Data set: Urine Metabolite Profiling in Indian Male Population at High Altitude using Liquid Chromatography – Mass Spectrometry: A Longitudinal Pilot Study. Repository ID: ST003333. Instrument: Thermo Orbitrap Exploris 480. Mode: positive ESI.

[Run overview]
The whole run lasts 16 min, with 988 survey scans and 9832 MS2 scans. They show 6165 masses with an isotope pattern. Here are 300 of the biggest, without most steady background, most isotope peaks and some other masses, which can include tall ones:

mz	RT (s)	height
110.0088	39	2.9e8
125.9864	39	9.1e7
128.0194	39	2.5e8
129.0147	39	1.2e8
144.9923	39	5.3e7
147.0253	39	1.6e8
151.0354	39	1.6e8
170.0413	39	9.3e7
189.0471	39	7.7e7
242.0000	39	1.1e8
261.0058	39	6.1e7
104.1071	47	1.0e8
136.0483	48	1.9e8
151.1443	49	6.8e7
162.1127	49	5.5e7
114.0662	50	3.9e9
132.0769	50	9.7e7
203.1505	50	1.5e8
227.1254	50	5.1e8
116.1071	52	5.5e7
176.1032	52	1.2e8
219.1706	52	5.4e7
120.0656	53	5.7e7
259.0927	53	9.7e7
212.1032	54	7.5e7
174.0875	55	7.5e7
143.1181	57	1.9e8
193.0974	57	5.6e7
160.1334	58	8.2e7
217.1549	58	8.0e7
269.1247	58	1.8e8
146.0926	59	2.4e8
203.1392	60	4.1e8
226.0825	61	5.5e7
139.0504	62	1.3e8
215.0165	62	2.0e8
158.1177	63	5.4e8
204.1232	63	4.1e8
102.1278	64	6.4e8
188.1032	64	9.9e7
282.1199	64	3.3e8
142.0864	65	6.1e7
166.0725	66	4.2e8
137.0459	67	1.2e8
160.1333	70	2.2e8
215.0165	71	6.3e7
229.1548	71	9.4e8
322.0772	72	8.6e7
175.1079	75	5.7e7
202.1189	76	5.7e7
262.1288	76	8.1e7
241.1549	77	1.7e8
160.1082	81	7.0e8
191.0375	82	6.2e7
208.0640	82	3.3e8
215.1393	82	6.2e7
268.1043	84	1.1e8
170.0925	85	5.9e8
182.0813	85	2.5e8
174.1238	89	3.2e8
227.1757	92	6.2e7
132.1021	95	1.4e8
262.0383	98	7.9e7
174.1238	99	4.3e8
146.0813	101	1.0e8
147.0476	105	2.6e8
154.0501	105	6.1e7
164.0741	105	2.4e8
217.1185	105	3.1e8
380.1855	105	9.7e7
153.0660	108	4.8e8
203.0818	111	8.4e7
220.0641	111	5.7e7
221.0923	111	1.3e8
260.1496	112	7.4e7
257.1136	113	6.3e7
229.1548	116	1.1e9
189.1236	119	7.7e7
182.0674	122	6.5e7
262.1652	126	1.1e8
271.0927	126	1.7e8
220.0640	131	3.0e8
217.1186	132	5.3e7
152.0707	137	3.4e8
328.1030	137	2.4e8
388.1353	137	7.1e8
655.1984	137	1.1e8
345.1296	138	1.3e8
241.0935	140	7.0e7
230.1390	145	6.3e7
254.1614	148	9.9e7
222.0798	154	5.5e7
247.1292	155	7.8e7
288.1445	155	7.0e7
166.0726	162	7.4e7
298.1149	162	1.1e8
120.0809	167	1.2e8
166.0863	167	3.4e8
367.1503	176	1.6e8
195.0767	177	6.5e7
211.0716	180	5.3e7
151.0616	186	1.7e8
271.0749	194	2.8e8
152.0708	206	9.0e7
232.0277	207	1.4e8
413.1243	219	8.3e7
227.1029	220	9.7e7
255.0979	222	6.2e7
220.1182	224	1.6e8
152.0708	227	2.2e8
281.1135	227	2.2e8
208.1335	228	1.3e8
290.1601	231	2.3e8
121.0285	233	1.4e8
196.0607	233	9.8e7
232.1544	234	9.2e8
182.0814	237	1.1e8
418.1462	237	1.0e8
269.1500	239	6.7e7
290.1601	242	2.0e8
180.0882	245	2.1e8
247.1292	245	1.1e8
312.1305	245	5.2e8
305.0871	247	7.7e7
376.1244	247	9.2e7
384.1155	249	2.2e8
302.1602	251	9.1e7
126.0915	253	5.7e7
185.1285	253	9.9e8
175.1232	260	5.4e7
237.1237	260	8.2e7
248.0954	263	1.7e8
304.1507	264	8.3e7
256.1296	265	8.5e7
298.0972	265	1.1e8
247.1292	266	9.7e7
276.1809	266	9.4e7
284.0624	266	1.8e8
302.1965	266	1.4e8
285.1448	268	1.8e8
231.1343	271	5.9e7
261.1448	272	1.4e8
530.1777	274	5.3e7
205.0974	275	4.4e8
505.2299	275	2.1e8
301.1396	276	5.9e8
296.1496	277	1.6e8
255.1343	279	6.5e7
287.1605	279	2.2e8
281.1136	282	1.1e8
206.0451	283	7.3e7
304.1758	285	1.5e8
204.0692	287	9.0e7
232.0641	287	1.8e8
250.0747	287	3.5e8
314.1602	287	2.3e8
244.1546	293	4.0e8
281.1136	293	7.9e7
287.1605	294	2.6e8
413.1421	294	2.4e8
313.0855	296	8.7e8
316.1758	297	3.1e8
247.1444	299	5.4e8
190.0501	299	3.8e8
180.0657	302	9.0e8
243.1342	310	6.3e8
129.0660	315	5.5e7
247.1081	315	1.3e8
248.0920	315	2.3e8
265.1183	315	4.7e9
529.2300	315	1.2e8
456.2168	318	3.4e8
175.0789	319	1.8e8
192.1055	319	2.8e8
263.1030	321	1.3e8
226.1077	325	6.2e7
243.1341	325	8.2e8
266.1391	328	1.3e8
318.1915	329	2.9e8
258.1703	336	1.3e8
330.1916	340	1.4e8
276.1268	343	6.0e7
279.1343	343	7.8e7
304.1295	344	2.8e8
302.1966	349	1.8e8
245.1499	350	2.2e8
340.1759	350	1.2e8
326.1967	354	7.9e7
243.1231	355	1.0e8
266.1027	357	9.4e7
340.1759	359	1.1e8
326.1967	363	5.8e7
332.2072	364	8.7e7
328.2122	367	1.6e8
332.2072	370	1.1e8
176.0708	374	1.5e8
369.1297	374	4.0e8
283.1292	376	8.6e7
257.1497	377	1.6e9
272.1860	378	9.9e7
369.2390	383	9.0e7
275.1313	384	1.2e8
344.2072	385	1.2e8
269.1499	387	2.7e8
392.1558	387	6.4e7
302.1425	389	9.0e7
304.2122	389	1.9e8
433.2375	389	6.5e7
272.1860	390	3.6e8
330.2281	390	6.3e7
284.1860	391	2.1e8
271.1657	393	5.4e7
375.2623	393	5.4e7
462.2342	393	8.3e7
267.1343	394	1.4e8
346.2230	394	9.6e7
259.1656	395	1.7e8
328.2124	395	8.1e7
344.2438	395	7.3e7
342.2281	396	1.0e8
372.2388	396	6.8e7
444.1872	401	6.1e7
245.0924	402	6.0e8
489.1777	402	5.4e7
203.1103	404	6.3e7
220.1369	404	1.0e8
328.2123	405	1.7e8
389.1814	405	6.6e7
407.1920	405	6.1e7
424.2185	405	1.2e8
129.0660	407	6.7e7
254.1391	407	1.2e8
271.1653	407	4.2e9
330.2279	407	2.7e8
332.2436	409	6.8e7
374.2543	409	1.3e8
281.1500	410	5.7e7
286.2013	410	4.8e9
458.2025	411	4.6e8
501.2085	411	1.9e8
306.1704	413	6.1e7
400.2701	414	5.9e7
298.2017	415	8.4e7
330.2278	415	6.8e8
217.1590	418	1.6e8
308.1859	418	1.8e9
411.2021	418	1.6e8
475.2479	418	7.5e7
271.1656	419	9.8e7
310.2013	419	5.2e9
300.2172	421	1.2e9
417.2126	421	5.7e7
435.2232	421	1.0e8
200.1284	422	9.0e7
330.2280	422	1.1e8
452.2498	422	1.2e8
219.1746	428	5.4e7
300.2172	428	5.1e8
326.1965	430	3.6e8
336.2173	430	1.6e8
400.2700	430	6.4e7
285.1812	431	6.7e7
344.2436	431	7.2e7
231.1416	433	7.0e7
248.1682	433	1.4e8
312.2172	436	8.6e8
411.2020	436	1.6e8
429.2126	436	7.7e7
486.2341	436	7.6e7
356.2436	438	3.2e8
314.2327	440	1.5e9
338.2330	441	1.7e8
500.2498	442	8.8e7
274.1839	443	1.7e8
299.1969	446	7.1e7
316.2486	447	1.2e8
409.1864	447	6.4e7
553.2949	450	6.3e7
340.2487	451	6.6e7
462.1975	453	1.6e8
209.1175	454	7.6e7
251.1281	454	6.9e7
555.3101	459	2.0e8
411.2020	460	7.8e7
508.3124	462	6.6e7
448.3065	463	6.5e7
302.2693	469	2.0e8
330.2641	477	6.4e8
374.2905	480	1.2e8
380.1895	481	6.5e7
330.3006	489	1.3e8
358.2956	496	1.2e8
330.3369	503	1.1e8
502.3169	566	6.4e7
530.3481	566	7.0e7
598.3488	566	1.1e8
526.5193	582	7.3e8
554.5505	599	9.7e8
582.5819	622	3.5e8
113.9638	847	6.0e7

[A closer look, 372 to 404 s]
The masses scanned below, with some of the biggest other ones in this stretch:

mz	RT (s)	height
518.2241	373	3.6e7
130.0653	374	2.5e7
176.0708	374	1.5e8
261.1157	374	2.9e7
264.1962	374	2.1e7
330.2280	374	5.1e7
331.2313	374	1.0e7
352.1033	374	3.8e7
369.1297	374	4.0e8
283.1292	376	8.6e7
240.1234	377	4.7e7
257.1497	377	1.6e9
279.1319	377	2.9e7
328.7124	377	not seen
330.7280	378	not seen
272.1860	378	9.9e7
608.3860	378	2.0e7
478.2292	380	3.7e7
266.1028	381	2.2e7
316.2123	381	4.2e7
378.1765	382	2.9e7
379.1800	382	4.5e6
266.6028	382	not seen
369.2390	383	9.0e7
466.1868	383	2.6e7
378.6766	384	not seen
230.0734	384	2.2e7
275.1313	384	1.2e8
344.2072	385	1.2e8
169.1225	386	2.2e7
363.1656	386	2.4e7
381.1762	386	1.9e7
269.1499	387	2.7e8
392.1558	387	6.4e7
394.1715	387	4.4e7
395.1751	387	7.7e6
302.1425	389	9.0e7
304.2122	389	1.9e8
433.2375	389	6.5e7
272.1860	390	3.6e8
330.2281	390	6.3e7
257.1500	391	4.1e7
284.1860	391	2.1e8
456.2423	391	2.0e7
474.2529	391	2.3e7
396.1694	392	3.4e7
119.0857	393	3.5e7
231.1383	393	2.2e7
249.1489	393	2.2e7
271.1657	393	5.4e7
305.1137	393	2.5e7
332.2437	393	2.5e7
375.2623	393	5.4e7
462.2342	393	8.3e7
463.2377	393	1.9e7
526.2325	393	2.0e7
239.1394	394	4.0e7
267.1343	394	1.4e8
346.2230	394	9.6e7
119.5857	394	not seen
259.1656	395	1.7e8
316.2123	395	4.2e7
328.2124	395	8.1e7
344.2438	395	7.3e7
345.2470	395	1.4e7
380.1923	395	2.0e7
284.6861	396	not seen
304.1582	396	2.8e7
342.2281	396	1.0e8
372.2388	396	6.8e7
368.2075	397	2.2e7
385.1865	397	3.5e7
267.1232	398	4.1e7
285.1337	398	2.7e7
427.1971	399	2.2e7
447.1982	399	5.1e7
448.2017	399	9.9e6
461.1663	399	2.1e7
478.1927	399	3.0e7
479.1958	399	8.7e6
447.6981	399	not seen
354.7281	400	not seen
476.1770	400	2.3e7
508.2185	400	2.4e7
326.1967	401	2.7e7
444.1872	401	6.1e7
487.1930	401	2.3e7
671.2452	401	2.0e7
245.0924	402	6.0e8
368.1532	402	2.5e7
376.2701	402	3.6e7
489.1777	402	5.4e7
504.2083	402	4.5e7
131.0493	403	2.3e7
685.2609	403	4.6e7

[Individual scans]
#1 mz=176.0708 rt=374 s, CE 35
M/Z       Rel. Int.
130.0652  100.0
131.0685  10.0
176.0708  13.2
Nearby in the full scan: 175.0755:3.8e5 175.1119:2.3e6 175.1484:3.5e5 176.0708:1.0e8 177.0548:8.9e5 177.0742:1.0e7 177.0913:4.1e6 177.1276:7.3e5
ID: [M+H]+ of C10H9NO2, probably Indole-3-acetic acid, O=C(O)Cc1c[nH]c2ccccc12.
Candidates for C10H9NO2 [M+H]+, with the chance of each:
  0.82 Indole-3-acetic acid, O=C(O)Cc1c[nH]c2ccccc12
  0.18 other
Peak formulas, by exact mass:
  130.0652 = C9H8N+ indolylmethyl (quinolinium)
  176.0708 = C10H10NO2+ precursor

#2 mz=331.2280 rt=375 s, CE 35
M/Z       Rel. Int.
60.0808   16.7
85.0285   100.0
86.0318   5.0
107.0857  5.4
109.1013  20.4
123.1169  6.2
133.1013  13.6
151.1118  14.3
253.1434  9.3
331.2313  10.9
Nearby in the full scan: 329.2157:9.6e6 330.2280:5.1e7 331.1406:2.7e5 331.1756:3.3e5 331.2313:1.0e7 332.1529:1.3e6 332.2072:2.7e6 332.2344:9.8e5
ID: Fragments with one fitting formula: 151.1118 C10H15O+, 133.1013 C10H13+, 123.1169 C9H15+, 109.1013 C8H13+, 107.0857 C8H11+, 85.0285 C4H5O2+, 60.0808 C3H10N+. Often a marker: 85.0285 (the acylcarnitine marker); isomers are possible. Formula: undetermined. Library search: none.

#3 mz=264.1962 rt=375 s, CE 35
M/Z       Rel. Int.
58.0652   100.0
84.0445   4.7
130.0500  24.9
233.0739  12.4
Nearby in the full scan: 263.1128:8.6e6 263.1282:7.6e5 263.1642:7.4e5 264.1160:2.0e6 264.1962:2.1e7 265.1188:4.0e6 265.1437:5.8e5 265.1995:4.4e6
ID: Tentatively Tramadol, COc1cccc(C2(O)CCCCC2CN(C)C)c1 (C16H25NO2, [M+H]+).
Candidates for C16H25NO2 [M+H]+, with the chance of each:
  0.52 Tramadol, COc1cccc(C2(O)CCCCC2CN(C)C)c1
  0.11 Desvenlafaxine, CN(C)CC(c1ccc(O)cc1)C1(O)CCCCC1
  0.06 CC1CCCC(CN(C)C)C1(O)c1cccc(O)c1
  0.03 CC1CCC(CN(C)C)C(O)(c2cccc(O)c2)C1
  0.28 other
Peak formulas, by exact mass:
  58.0652 = C3H8N+
  84.0445 = C4H6NO+

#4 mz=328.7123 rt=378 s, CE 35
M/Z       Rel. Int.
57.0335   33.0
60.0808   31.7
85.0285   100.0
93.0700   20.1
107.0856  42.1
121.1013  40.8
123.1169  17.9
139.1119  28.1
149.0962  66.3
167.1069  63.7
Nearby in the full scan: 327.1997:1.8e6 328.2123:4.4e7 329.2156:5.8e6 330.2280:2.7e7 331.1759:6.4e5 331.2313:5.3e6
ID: Fragments with one fitting formula: 123.1169 C9H15+, 121.1013 C9H13+, 107.0856 C8H11+, 93.0700 C7H9+, 85.0285 C4H5O2+, 60.0808 C3H10N+, 57.0335 C3H5O+. Often a marker: 85.0285 (the acylcarnitine marker); isomers are possible. Formula: undetermined. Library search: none.

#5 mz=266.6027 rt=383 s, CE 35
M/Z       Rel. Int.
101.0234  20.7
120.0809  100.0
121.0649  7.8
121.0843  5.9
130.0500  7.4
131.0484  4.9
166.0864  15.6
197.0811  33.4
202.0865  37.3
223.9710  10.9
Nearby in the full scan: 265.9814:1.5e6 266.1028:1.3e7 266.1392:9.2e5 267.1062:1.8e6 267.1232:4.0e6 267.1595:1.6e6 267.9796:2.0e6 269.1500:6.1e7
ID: Formula: undetermined. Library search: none.

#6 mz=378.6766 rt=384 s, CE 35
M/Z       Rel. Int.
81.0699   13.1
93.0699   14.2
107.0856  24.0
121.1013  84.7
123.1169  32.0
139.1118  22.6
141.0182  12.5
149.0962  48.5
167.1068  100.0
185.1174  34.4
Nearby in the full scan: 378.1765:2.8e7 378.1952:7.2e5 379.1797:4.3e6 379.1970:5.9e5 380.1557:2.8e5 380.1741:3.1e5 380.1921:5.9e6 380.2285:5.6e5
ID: Fragments with one fitting formula: 167.1068 C10H15O2+, 149.0962 C10H13O+, 141.0182 C6H5O4+, 139.1118 C9H15O+, 123.1169 C9H15+, 121.1013 C9H13+, 107.0856 C8H11+, 93.0699 C7H9+, 81.0699 C6H9+. Formula: undetermined. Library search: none.

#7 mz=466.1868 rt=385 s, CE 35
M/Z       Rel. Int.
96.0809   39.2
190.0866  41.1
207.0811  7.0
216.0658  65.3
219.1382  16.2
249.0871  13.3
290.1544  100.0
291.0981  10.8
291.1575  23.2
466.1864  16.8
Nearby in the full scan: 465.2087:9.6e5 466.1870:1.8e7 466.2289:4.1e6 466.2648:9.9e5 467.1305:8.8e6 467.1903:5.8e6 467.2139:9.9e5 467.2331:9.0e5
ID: Mass differences fit C6H8O6 to 290.1544. Fragments with one fitting formula: 96.0809 C6H10N+. Formula: undetermined. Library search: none.

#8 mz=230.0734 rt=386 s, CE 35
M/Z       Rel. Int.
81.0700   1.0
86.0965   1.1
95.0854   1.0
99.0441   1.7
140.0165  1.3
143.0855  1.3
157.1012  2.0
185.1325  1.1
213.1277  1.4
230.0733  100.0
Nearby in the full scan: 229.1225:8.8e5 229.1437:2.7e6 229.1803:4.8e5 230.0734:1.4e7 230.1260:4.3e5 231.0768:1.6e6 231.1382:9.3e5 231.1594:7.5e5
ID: Ion formula C14H13ClN+; adduct and structure open. Possibly formed in the source.

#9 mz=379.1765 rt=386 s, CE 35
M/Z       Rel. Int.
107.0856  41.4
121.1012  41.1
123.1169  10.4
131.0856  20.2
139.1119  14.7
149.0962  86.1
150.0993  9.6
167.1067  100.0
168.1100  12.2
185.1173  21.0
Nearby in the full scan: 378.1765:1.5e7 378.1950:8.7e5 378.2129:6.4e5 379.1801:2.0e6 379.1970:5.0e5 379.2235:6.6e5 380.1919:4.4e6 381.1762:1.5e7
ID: Best ion formula, uncertain: C20H27O7+.
Peak formulas, by exact mass:
  107.0856 = C8H11+
  121.1012 = C9H13+
  123.1169 = C9H15+
  131.0856 = C10H11+
  139.1119 = C9H15O+
  149.0962 = C10H13O+
  167.1067 = C10H15O2+
  185.1173 = C10H17O3+

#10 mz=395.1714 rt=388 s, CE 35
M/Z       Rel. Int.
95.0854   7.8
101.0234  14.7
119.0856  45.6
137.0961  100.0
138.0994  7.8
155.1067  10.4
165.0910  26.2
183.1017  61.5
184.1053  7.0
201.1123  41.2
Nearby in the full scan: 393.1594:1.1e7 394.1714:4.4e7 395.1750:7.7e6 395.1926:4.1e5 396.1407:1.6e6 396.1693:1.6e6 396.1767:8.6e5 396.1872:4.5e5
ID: Fragments with one fitting formula: 155.1067 C9H15O2+, 137.0961 C9H13O+, 119.0856 C9H11+, 101.0234 C4H5O3+, 95.0854 C7H11+. Ranked ion formulas (unconfirmed): C20H27O8+ 0.34. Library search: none.

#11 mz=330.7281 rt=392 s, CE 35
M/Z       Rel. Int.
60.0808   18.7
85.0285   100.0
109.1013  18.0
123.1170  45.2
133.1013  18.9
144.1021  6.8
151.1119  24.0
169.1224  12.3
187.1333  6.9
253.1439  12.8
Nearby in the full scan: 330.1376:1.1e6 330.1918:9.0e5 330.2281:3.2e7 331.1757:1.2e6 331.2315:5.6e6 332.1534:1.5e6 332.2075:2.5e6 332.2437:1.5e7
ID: Fragments with one fitting formula: 123.1170 C9H15+, 109.1013 C8H13+, 85.0285 C4H5O2+, 60.0808 C3H10N+. Often a marker: 85.0285 (the acylcarnitine marker); isomers are possible. Formula: undetermined. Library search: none.

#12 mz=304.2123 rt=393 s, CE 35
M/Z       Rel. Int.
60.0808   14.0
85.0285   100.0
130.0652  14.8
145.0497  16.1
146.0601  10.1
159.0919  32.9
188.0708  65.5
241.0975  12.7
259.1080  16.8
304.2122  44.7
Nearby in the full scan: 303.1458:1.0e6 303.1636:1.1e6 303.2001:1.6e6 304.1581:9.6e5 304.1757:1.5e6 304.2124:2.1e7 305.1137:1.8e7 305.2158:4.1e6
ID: acylcarnitine; CAR 8:0;O; C15H29NO5; [M+H]+. Only the carbons, unsaturation and extra oxygens of the chain are known.
Peak formulas, by exact mass:
  60.0808 = C3H10N+
  85.0285 = C4H5O2+
  130.0652 = C9H8N+
  145.0497 = C6H9O4+
  146.0601 = C9H8NO+
  304.2122 = C15H30NO5+ precursor

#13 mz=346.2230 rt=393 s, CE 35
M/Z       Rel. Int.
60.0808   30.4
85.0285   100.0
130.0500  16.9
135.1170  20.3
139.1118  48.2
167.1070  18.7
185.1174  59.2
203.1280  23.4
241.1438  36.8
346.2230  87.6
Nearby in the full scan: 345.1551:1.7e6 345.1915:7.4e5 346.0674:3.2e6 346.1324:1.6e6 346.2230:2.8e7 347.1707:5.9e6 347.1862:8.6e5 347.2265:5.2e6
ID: acylcarnitine; CAR 10:1;O2; C17H31NO6; [M+H]+.
Peak formulas, by exact mass:
  60.0808 = C3H10N+
  85.0285 = C4H5O2+
  130.0500 = C5H8NO3+
  135.1170 = C10H15+
  139.1118 = C9H15O+
  167.1070 = C10H15O2+
  185.1174 = C10H17O3+
  203.1280 = C10H19O4+
  241.1438 = C13H21O4+
  346.2230 = C17H32NO6+ precursor

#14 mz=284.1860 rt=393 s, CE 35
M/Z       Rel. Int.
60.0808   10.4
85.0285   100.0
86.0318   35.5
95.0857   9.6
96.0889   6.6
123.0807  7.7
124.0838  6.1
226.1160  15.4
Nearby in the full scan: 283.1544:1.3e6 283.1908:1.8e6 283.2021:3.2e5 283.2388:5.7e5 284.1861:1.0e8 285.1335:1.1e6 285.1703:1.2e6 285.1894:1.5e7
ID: Lipid: CAR 8:2 (C15H25NO4, [M+H]+).
Peak formulas, by exact mass:
  60.0808 = C3H10N+
  85.0285 = C4H5O2+
  95.0857 = C7H11+
  123.0807 = C8H11O+

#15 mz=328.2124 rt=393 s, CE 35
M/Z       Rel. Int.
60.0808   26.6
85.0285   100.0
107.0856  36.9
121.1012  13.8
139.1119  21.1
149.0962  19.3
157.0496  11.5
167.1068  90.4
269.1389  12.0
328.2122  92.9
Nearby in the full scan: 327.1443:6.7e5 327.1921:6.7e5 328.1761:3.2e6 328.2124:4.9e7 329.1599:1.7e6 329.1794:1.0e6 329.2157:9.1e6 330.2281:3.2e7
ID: Comes out with scan 13, and together they fit one molecule, C17H31NO6, as [M+H]+ there and [M+H-H2O]+ here. Without that clue: Fragments are those of a acylcarnitine. Mass fits CAR 10:2;O, C17H29NO5, as [M+H]+. Only the carbons, unsaturation and extra oxygens of the chain are known.
Peak formulas, by exact mass:
  60.0808 = C3H10N+
  85.0285 = C4H5O2+
  107.0856 = C8H11+
  121.1012 = C9H13+
  139.1119 = C9H15O+
  149.0962 = C10H13O+
  157.0496 = C7H9O4+
  167.1068 = C10H15O2+
  269.1389 = C14H21O5+ loss of C3H9N
  328.2122 = C17H30NO5+ precursor

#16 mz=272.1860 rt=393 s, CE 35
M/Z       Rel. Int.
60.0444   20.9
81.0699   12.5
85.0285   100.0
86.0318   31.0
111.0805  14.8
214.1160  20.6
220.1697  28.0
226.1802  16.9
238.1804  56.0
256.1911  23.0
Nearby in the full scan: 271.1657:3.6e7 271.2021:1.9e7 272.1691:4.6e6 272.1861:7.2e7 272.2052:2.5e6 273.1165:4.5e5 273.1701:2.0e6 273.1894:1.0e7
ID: Level 3: CAR 7:1 | C14H25NO4 | [M+H]+.
Peak formulas, by exact mass:
  60.0444 = C2H6NO+
  81.0699 = C6H9+
  85.0285 = C4H5O2+
  111.0805 = C7H11O+
  226.1802 = C13H24NO2+ loss of CH2O2

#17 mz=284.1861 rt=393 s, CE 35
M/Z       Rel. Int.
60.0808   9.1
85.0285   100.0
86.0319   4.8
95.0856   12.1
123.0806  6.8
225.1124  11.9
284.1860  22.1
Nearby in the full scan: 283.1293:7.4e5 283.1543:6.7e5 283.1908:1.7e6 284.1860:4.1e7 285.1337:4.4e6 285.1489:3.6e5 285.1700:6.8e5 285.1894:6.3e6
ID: Level 3: CAR 8:2 | C15H25NO4 | [M+H]+. The chain is known only by its carbons and double bonds.
Peak formulas, by exact mass:
  60.0808 = C3H10N+
  85.0285 = C4H5O2+
  95.0856 = C7H11+
  123.0806 = C8H11O+
  225.1124 = C12H17O4+ loss of C3H9N
  284.1860 = C15H26NO4+ precursor

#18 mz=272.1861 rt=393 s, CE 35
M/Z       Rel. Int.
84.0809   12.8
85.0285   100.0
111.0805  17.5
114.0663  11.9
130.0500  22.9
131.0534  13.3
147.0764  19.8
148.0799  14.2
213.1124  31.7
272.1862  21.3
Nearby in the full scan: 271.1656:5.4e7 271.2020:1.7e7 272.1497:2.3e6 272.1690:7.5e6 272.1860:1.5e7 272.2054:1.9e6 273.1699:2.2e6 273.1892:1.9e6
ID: [M+H]+ of CAR 7:1, C14H25NO4 (rule-based lipid annotation). The chain is known only by its carbons and double bonds.
Peak formulas, by exact mass:
  84.0809 = C5H10N+
  85.0285 = C4H5O2+
  111.0805 = C7H11O+
  130.0500 = C5H8NO3+
  213.1124 = C11H17O4+ loss of C3H9N
  272.1862 = C14H26NO4+ precursor

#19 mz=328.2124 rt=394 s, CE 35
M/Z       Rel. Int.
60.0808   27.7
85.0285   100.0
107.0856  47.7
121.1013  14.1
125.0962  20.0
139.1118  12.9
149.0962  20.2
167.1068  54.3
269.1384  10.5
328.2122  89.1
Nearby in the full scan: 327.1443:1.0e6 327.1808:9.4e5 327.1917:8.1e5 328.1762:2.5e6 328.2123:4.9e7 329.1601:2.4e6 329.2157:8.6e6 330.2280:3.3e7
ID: Appears at about the same time as scan 13, and the two masses fit one molecule, C17H31NO6, as [M+H]+ there and [M+H-H2O]+ here. From this scan alone: [M+H]+ of CAR 10:2;O, C17H29NO5 (rule-based lipid annotation).
Peak formulas, by exact mass:
  60.0808 = C3H10N+
  85.0285 = C4H5O2+
  107.0856 = C8H11+
  121.1013 = C9H13+
  125.0962 = C8H13O+
  139.1118 = C9H15O+
  149.0962 = C10H13O+
  167.1068 = C10H15O2+
  269.1384 = C14H21O5+ loss of C3H9N
  328.2122 = C17H30NO5+ precursor

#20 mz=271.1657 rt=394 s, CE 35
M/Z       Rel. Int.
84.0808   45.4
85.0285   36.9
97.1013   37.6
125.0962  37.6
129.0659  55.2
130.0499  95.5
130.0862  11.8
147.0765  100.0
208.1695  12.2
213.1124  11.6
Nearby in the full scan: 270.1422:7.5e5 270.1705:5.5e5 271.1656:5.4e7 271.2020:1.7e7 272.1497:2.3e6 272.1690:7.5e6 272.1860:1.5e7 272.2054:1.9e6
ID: Ion formula C13H23N2O4+; adduct and structure open. Class: Carboxylic acids and derivatives.
Peak formulas, by exact mass:
  84.0808 = C5H10N+
  85.0285 = C4H5O2+
  97.1013 = C7H13+
  125.0962 = C8H13O+
  129.0659 = C5H9N2O2+
  130.0499 = C5H8NO3+
  130.0862 = C6H12NO2+
  147.0765 = C5H11N2O3+
  213.1124 = C11H17O4+ loss of C2H6N2

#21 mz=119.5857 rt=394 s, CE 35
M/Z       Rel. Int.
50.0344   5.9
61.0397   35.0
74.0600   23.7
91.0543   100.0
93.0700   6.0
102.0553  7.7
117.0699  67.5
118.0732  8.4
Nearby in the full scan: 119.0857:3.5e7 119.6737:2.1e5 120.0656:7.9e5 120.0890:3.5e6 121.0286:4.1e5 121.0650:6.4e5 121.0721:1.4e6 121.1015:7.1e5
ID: Formula: undetermined. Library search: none.

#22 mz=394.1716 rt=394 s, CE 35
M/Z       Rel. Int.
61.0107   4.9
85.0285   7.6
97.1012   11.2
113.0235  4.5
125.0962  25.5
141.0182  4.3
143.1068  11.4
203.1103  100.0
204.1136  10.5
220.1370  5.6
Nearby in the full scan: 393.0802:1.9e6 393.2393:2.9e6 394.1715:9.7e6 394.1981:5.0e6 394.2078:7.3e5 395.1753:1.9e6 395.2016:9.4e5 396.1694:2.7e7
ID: Fragments with one fitting formula: 143.1068 C8H15O2+, 125.0962 C8H13O+, 97.1012 C7H13+, 85.0285 C4H5O2+. Formula: undetermined. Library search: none.

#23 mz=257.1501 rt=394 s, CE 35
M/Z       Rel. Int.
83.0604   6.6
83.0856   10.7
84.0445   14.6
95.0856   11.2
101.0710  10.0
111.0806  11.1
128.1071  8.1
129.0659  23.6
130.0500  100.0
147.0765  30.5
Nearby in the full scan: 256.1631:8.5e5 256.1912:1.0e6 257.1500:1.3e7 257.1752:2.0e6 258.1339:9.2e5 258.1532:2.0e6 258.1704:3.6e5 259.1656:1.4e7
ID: Likely formula C12H20N2O4 ([M+H]+, ion C12H21N2O4+). Class: Carboxylic acids and derivatives.
Candidates for C12H20N2O4 [M+H]+, with the chance of each:
  0.17 N(2)-[(2E)-3-methylhex-2-enoyl]-glutamine, CCCC(C)=CC(=O)NC(CCC(N)=O)C(=O)O
  0.06 5-amino-2-(hept-2-enoylamino)-5-oxopentanoic acid, CCCCC=CC(=O)NC(CCC(N)=O)C(=O)O (in silico)
  0.77 other
Peak formulas, by exact mass:
  83.0604 = C4H7N2+
  83.0856 = C6H11+
  84.0445 = C4H6NO+
  95.0856 = C7H11+
  101.0710 = C4H9N2O+
  111.0806 = C7H11O+
  128.1071 = C7H14NO+
  129.0659 = C5H9N2O2+
  130.0500 = C5H8NO3+
  147.0765 = C5H11N2O3+

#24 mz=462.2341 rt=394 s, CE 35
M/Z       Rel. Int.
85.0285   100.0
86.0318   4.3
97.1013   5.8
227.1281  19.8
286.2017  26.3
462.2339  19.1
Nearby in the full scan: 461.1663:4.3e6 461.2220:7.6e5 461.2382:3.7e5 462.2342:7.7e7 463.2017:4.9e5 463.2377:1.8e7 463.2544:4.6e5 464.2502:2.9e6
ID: Ion formula C21H36NO10+; adduct and structure open. Class: Fatty Acyls.
Peak formulas, by exact mass:
  85.0285 = C4H5O2+
  97.1013 = C7H13+
  227.1281 = C12H19O4+
  286.2017 = C15H28NO4+
  462.2339 = C21H36NO10+ precursor

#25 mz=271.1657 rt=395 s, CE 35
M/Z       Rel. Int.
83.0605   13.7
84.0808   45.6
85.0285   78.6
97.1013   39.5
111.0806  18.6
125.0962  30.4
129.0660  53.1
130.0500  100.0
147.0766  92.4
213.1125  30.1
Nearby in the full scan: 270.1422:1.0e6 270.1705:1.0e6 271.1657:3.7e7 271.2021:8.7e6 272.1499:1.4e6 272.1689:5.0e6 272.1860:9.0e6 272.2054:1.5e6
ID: Ion formula C13H23N2O4+; adduct and structure open. Class: Carboxylic acids and derivatives.
Peak formulas, by exact mass:
  83.0605 = C4H7N2+
  84.0808 = C5H10N+
  85.0285 = C4H5O2+
  97.1013 = C7H13+
  111.0806 = C7H11O+
  125.0962 = C8H13O+
  129.0660 = C5H9N2O2+
  130.0500 = C5H8NO3+
  147.0766 = C5H11N2O3+
  213.1125 = C11H17O4+ loss of C2H6N2

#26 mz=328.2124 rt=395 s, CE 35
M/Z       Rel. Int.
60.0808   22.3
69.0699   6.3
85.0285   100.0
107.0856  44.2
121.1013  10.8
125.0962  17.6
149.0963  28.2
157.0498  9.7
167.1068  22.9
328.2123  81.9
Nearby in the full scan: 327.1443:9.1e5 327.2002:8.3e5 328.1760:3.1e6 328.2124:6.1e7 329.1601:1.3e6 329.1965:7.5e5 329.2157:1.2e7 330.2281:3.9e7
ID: Appears at about the same time as scan 13, and together they fit one molecule, C17H31NO6, as [M+H]+ there and [M+H-H2O]+ here. From this scan alone: acylcarnitine; CAR 10:2;O; C17H29NO5; [M+H]+. Only the carbons, unsaturation and extra oxygens of the chain are known.
Peak formulas, by exact mass:
  60.0808 = C3H10N+
  69.0699 = C5H9+
  85.0285 = C4H5O2+
  107.0856 = C8H11+
  121.1013 = C9H13+
  125.0962 = C8H13O+
  149.0963 = C10H13O+
  157.0498 = C7H9O4+
  167.1068 = C10H15O2+
  328.2123 = C17H30NO5+ precursor

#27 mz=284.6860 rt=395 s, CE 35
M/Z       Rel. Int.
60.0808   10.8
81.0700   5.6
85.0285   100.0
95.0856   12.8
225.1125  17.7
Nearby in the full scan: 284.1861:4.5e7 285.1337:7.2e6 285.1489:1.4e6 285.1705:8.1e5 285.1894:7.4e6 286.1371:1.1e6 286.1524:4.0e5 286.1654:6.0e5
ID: Fragments with one fitting formula: 81.0700 C6H9+, 60.0808 C3H10N+. Formula: undetermined. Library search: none.

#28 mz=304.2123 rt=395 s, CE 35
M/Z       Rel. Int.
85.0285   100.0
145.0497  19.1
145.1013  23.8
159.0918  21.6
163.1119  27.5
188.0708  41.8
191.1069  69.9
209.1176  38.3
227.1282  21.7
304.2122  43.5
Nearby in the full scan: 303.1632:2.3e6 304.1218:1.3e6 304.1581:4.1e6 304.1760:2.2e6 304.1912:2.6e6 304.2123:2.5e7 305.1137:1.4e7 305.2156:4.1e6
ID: Lipid: CAR 8:0;O (C15H29NO5, [M+H]+).
Peak formulas, by exact mass:
  85.0285 = C4H5O2+
  145.0497 = C6H9O4+
  145.1013 = C11H13+
  163.1119 = C11H15O+
  191.1069 = C12H15O2+
  209.1176 = C12H17O3+
  227.1282 = C12H19O4+
  304.2122 = C15H30NO5+ precursor

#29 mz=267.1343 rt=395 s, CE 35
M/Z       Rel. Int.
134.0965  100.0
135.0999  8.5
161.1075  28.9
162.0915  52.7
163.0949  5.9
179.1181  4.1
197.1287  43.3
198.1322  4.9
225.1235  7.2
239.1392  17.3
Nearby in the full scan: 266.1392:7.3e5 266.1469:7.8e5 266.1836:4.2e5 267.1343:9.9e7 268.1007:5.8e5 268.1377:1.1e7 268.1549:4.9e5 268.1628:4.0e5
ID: Likely formula C13H18N2O4 ([M+H]+, ion C13H19N2O4+). Class: Carboxylic acids and derivatives.
Candidates for C13H18N2O4 [M+H]+, with the chance of each:
  0.19 CC(=O)NC(CCCCn1cccc1C=O)C(=O)O (in silico)
  0.81 other
Peak formulas, by exact mass:
  134.0965 = C9H12N+
  161.1075 = C10H13N2+
  162.0915 = C10H12NO+
  179.1181 = C10H15N2O+ loss of C3H4O3
  197.1287 = C10H17N2O2+ loss of C3H2O2
  225.1235 = C11H17N2O3+ loss of C2H2O
  239.1392 = C12H19N2O3+ loss of CO

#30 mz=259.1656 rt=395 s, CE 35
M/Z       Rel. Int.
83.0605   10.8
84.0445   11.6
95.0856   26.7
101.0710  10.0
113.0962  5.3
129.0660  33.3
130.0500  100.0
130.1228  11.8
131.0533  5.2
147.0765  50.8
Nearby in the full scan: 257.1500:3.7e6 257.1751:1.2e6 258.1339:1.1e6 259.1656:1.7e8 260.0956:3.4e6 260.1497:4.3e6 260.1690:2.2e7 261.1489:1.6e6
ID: [M+H]+ of C12H22N2O4; a weak lead is 4-methylhexanoylglutamine, CCC(C)CCC(=O)NC(CCC(N)=O)C(=O)O or something close to it. Class: Carboxylic acids and derivatives.
Peak formulas, by exact mass:
  83.0605 = C4H7N2+
  84.0445 = C4H6NO+
  95.0856 = C7H11+
  101.0710 = C4H9N2O+
  113.0962 = C7H13O+
  129.0660 = C5H9N2O2+
  130.0500 = C5H8NO3+
  130.1228 = C7H16NO+
  147.0765 = C5H11N2O3+

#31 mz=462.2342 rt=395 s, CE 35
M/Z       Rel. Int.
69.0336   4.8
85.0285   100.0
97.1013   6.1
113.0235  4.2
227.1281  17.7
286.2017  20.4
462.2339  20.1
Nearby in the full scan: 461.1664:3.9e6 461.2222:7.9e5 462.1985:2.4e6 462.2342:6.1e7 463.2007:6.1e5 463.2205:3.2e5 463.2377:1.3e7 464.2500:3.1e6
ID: Ion formula C21H36NO10+; adduct and structure open. Class: Fatty Acyls.
Peak formulas, by exact mass:
  69.0336 = C4H5O+
  85.0285 = C4H5O2+
  97.1013 = C7H13+
  113.0235 = C5H5O3+
  227.1281 = C12H19O4+
  286.2017 = C15H28NO4+
  462.2339 = C21H36NO10+ precursor

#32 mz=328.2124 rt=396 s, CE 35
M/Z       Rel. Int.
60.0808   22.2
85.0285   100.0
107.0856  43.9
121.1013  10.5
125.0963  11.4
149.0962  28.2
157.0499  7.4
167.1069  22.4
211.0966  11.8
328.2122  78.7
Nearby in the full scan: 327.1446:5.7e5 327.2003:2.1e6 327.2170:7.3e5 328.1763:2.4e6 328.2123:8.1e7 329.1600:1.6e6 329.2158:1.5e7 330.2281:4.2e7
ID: Appears at about the same time as scan 13, and the two masses fit one molecule, C17H31NO6, as [M+H]+ there and [M+H-H2O]+ here. Going by this scan only: Level 3: CAR 10:2;O | C17H29NO5 | [M+H]+. Only the carbons, unsaturation and extra oxygens of the chain are known.
Peak formulas, by exact mass:
  60.0808 = C3H10N+
  85.0285 = C4H5O2+
  107.0856 = C8H11+
  121.1013 = C9H13+
  125.0963 = C8H13O+
  149.0962 = C10H13O+
  157.0499 = C7H9O4+
  167.1069 = C10H15O2+
  211.0966 = C11H15O4+
  328.2122 = C17H30NO5+ precursor

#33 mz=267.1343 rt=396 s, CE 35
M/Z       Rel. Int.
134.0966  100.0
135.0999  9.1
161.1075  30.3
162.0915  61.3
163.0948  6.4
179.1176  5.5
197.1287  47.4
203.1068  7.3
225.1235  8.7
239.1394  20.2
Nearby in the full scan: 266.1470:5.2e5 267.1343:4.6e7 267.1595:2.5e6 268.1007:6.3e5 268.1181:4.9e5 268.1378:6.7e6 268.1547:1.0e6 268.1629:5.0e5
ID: Likely formula C13H18N2O4 ([M+H]+, ion C13H19N2O4+). Class: Carboxylic acids and derivatives.
Candidates for C13H18N2O4 [M+H]+, with the chance of each:
  0.19 CC(=O)NC(CCCCn1cccc1C=O)C(=O)O (in silico)
  0.81 other
Peak formulas, by exact mass:
  134.0966 = C9H12N+
  161.1075 = C10H13N2+
  162.0915 = C10H12NO+
  179.1176 = C10H15N2O+ loss of C3H4O3
  197.1287 = C10H17N2O2+ loss of C3H2O2
  225.1235 = C11H17N2O3+ loss of C2H2O
  239.1394 = C12H19N2O3+ loss of CO

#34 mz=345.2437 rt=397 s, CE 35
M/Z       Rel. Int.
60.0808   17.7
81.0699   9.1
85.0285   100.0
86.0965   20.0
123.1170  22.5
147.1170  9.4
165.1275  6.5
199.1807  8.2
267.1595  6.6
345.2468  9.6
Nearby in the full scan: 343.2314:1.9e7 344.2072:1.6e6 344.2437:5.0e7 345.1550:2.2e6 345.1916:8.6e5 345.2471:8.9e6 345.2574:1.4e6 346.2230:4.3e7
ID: Fragments with one fitting formula: 165.1275 C11H17O+, 147.1170 C11H15+, 123.1170 C9H15+, 86.0965 C5H12N+, 85.0285 C4H5O2+, 81.0699 C6H9+, 60.0808 C3H10N+. Often a marker: 86.0965 (leucine or isoleucine immonium), 85.0285 (the acylcarnitine marker); isomers are possible. Formula: undetermined. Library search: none.

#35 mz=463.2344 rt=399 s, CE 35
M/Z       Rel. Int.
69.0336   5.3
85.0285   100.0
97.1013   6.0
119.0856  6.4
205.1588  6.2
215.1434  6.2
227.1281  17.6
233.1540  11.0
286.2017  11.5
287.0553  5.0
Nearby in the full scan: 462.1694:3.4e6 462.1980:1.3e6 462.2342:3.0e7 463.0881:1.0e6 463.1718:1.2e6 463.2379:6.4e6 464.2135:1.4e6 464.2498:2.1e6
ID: Ranked ion formulas (unconfirmed): C26H31N4O4+ 0.52. The first would be C26H30N4O4 as [M+H]+. Under C26H31N4O4+: assigned ions: 233.1540 C15H21O2+, 227.1281 C12H19O4+, 215.1434 C15H19O+, 205.1588 C14H21O+, 119.0856 C9H11+, 97.1013 C7H13+, 85.0285 C4H5O2+, 69.0336 C4H5O+. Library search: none.

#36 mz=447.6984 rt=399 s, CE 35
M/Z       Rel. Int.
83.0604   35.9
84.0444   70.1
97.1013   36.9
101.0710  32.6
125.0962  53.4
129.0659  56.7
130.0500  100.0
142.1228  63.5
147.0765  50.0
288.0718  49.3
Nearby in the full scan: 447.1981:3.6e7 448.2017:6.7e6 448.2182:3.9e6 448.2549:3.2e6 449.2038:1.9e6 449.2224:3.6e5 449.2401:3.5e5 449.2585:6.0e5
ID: Fragments with one fitting formula: 147.0765 C5H11N2O3+, 142.1228 C8H16NO+, 130.0500 C5H8NO3+, 129.0659 C5H9N2O2+, 125.0962 C8H13O+, 101.0710 C4H9N2O+, 97.1013 C7H13+, 84.0444 C4H6NO+, 83.0604 C4H7N2+. Often a marker: 84.0444 (glutamate or glutamine fragment); isomers are possible. Formula: undetermined. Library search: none.

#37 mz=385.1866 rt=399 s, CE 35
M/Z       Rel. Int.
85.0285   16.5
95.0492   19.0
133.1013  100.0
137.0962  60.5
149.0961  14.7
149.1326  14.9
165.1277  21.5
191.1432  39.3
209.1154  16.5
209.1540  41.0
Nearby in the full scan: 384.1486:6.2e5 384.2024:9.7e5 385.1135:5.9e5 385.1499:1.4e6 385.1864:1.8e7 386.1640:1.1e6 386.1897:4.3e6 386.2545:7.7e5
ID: Likely formula C19H28O8 ([M+H]+, ion C19H29O8+). Class: Fatty Acyls.
Candidates for C19H28O8 [M+H]+, with the chance of each:
  0.13 CC1=CC(=O)CC(C)(C)C1C=CC(C)OC1OC(C(=O)O)C(O)C(O)C1O (in silico)
  0.87 other
Peak formulas, by exact mass:
  85.0285 = C4H5O2+
  95.0492 = C6H7O+
  133.1013 = C10H13+
  137.0962 = C9H13O+
  149.0961 = C10H13O+
  149.1326 = C11H17+
  165.1277 = C11H17O+
  191.1432 = C13H19O+
  209.1540 = C13H21O2+

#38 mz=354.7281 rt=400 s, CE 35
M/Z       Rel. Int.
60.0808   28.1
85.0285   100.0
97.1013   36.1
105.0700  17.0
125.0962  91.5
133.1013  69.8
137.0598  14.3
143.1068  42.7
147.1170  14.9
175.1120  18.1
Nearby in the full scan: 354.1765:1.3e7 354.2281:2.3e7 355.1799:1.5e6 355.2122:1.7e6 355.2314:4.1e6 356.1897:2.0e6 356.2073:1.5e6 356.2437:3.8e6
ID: Fragments with one fitting formula: 147.1170 C11H15+, 143.1068 C8H15O2+, 137.0598 C8H9O2+, 133.1013 C10H13+, 125.0962 C8H13O+, 105.0700 C8H9+, 97.1013 C7H13+, 85.0285 C4H5O2+, 60.0808 C3H10N+. Often a marker: 85.0285 (the acylcarnitine marker); isomers are possible. Formula: undetermined. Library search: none.

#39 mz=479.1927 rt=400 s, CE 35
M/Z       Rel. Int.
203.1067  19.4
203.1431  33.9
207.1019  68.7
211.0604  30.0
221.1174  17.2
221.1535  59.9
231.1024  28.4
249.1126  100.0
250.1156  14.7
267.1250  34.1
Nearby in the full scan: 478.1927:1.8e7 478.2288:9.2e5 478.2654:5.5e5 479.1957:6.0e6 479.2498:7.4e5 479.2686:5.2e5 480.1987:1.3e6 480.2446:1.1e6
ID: Ranked ion formulas (unconfirmed): C25H27N4O6+ 0.19. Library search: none.

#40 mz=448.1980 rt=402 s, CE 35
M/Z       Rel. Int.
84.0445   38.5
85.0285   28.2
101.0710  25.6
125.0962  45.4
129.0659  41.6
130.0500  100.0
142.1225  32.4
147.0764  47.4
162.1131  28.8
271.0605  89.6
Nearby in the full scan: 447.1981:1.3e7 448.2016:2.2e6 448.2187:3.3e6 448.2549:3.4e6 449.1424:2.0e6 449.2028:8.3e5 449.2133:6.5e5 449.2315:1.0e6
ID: Fragments with one fitting formula: 162.1131 C7H16NO3+, 147.0764 C5H11N2O3+, 142.1225 C8H16NO+, 130.0500 C5H8NO3+, 129.0659 C5H9N2O2+, 125.0962 C8H13O+, 101.0710 C4H9N2O+, 85.0285 C4H5O2+, 84.0445 C4H6NO+. Often a marker: 84.0445 (glutamate or glutamine fragment); isomers are possible. Formula: undetermined. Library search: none. The spectrum may be mixed.

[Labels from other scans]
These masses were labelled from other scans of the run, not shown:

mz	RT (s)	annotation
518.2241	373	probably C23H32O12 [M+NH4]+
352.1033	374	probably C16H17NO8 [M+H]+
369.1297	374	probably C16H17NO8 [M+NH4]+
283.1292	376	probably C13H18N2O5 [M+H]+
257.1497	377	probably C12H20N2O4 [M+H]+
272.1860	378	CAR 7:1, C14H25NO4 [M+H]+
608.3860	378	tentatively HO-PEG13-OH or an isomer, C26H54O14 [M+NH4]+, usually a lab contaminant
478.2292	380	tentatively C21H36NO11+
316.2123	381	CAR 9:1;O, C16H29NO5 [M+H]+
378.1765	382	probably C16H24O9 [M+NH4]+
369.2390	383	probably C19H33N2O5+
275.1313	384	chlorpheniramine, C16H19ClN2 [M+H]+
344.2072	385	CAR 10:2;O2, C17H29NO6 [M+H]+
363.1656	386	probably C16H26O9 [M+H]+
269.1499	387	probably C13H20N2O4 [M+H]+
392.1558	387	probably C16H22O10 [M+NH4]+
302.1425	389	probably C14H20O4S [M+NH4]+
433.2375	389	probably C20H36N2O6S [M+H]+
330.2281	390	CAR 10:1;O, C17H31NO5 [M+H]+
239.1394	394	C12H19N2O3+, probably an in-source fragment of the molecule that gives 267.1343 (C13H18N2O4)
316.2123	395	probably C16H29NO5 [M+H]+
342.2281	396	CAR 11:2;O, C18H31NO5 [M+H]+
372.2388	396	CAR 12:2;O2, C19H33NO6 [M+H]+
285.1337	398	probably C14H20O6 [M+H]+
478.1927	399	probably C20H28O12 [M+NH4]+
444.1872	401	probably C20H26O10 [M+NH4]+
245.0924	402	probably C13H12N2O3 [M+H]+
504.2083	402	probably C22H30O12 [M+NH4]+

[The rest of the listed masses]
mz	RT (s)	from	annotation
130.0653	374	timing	probably an in-source fragment of the molecule that gives 176.0708 (likely Indole-3-acetic acid)
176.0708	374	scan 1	likely Indole-3-acetic acid, C10H9NO2 [M+H]+
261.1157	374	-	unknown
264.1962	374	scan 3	tentatively Tramadol, C16H25NO2 [M+H]+
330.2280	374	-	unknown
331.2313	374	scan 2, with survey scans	probably an isotope peak of 330.2280
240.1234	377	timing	probably [M+H-NH3]+ of the molecule that gives 257.1497 (C12H20N2O4)
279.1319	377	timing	probably [M+Na]+ of the molecule that gives 257.1497 (C12H20N2O4)
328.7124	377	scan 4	unknown
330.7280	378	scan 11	unknown
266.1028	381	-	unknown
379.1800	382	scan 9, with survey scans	probably an isotope peak of 378.1765, and not the ion that its scan alone suggests
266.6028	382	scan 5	unknown
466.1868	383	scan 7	unknown
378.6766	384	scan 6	unknown
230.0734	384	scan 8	probably C14H13ClN+
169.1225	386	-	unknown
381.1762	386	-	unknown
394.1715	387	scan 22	unknown
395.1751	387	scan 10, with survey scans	probably an isotope peak of 394.1715
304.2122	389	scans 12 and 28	CAR 8:0;O, C15H29NO5 [M+H]+
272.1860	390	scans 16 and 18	CAR 7:1, C14H25NO4 [M+H]+
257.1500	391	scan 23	probably C12H20N2O4 [M+H]+
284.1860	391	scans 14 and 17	CAR 8:2, C15H25NO4 [M+H]+
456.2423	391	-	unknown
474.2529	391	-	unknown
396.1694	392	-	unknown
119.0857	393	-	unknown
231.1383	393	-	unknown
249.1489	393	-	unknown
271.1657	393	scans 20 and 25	C13H23N2O4+
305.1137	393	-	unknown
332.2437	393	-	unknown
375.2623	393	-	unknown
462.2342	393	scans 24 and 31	C21H36NO10+
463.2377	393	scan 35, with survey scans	probably an isotope peak of 462.2342
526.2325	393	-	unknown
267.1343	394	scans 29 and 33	probably C13H18N2O4 [M+H]+
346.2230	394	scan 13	CAR 10:1;O2, C17H31NO6 [M+H]+
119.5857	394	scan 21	unknown
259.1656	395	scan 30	tentatively 4-methylhexanoylglutamine or an isomer, C12H22N2O4 [M+H]+
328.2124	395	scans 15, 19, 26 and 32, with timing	CAR 10:2;O, C17H29NO5 [M+H]+, though it may just be [M+H-H2O]+ of the molecule that gives 346.2230 (CAR 10:1;O2)
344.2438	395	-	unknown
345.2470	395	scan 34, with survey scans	probably an isotope peak of 344.2438
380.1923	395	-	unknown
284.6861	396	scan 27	unknown
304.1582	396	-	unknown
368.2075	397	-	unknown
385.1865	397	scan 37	probably C19H28O8 [M+H]+
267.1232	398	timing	probably [M+H-H2O]+ of the molecule that gives 285.1337 (C14H20O6)
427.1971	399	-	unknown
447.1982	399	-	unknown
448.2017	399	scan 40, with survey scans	probably an isotope peak of 447.1982
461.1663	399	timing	probably [M+H]+ of the molecule that gives 478.1927 (C20H28O12)
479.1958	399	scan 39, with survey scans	probably an isotope peak of 478.1927
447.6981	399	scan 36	unknown
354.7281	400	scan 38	unknown
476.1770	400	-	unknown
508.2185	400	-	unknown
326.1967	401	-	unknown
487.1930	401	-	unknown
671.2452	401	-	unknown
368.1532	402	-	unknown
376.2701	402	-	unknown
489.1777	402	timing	probably [2M+H]+ of the molecule that gives 245.0924 (C13H12N2O3)
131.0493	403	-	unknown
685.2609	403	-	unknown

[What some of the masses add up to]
- At 374 s, 2 masses probably come from one molecule, likely Indole-3-acetic acid (C10H9NO2): 176.0708 [M+H]+ and 130.0653 fragment.
- At 377 s, 3 masses probably come from one molecule, C12H20N2O4: 257.1497 [M+H]+, 279.1319 [M+Na]+ and 240.1234 [M+H-NH3]+.
- At 394 s, 2 masses probably come from one molecule, C13H18N2O4: 267.1343 [M+H]+ and 239.1394 fragment.
- At 398 s, 2 masses probably come from one molecule, C14H20O6: 285.1337 [M+H]+ and 267.1232 [M+H-H2O]+.
- At 399 s, 2 masses probably come from one molecule, C20H28O12: 478.1927 [M+NH4]+ and 461.1663 [M+H]+.
- At 402 s, 2 masses probably come from one molecule, C13H12N2O3: 245.0924 [M+H]+ and 489.1777 [2M+H]+.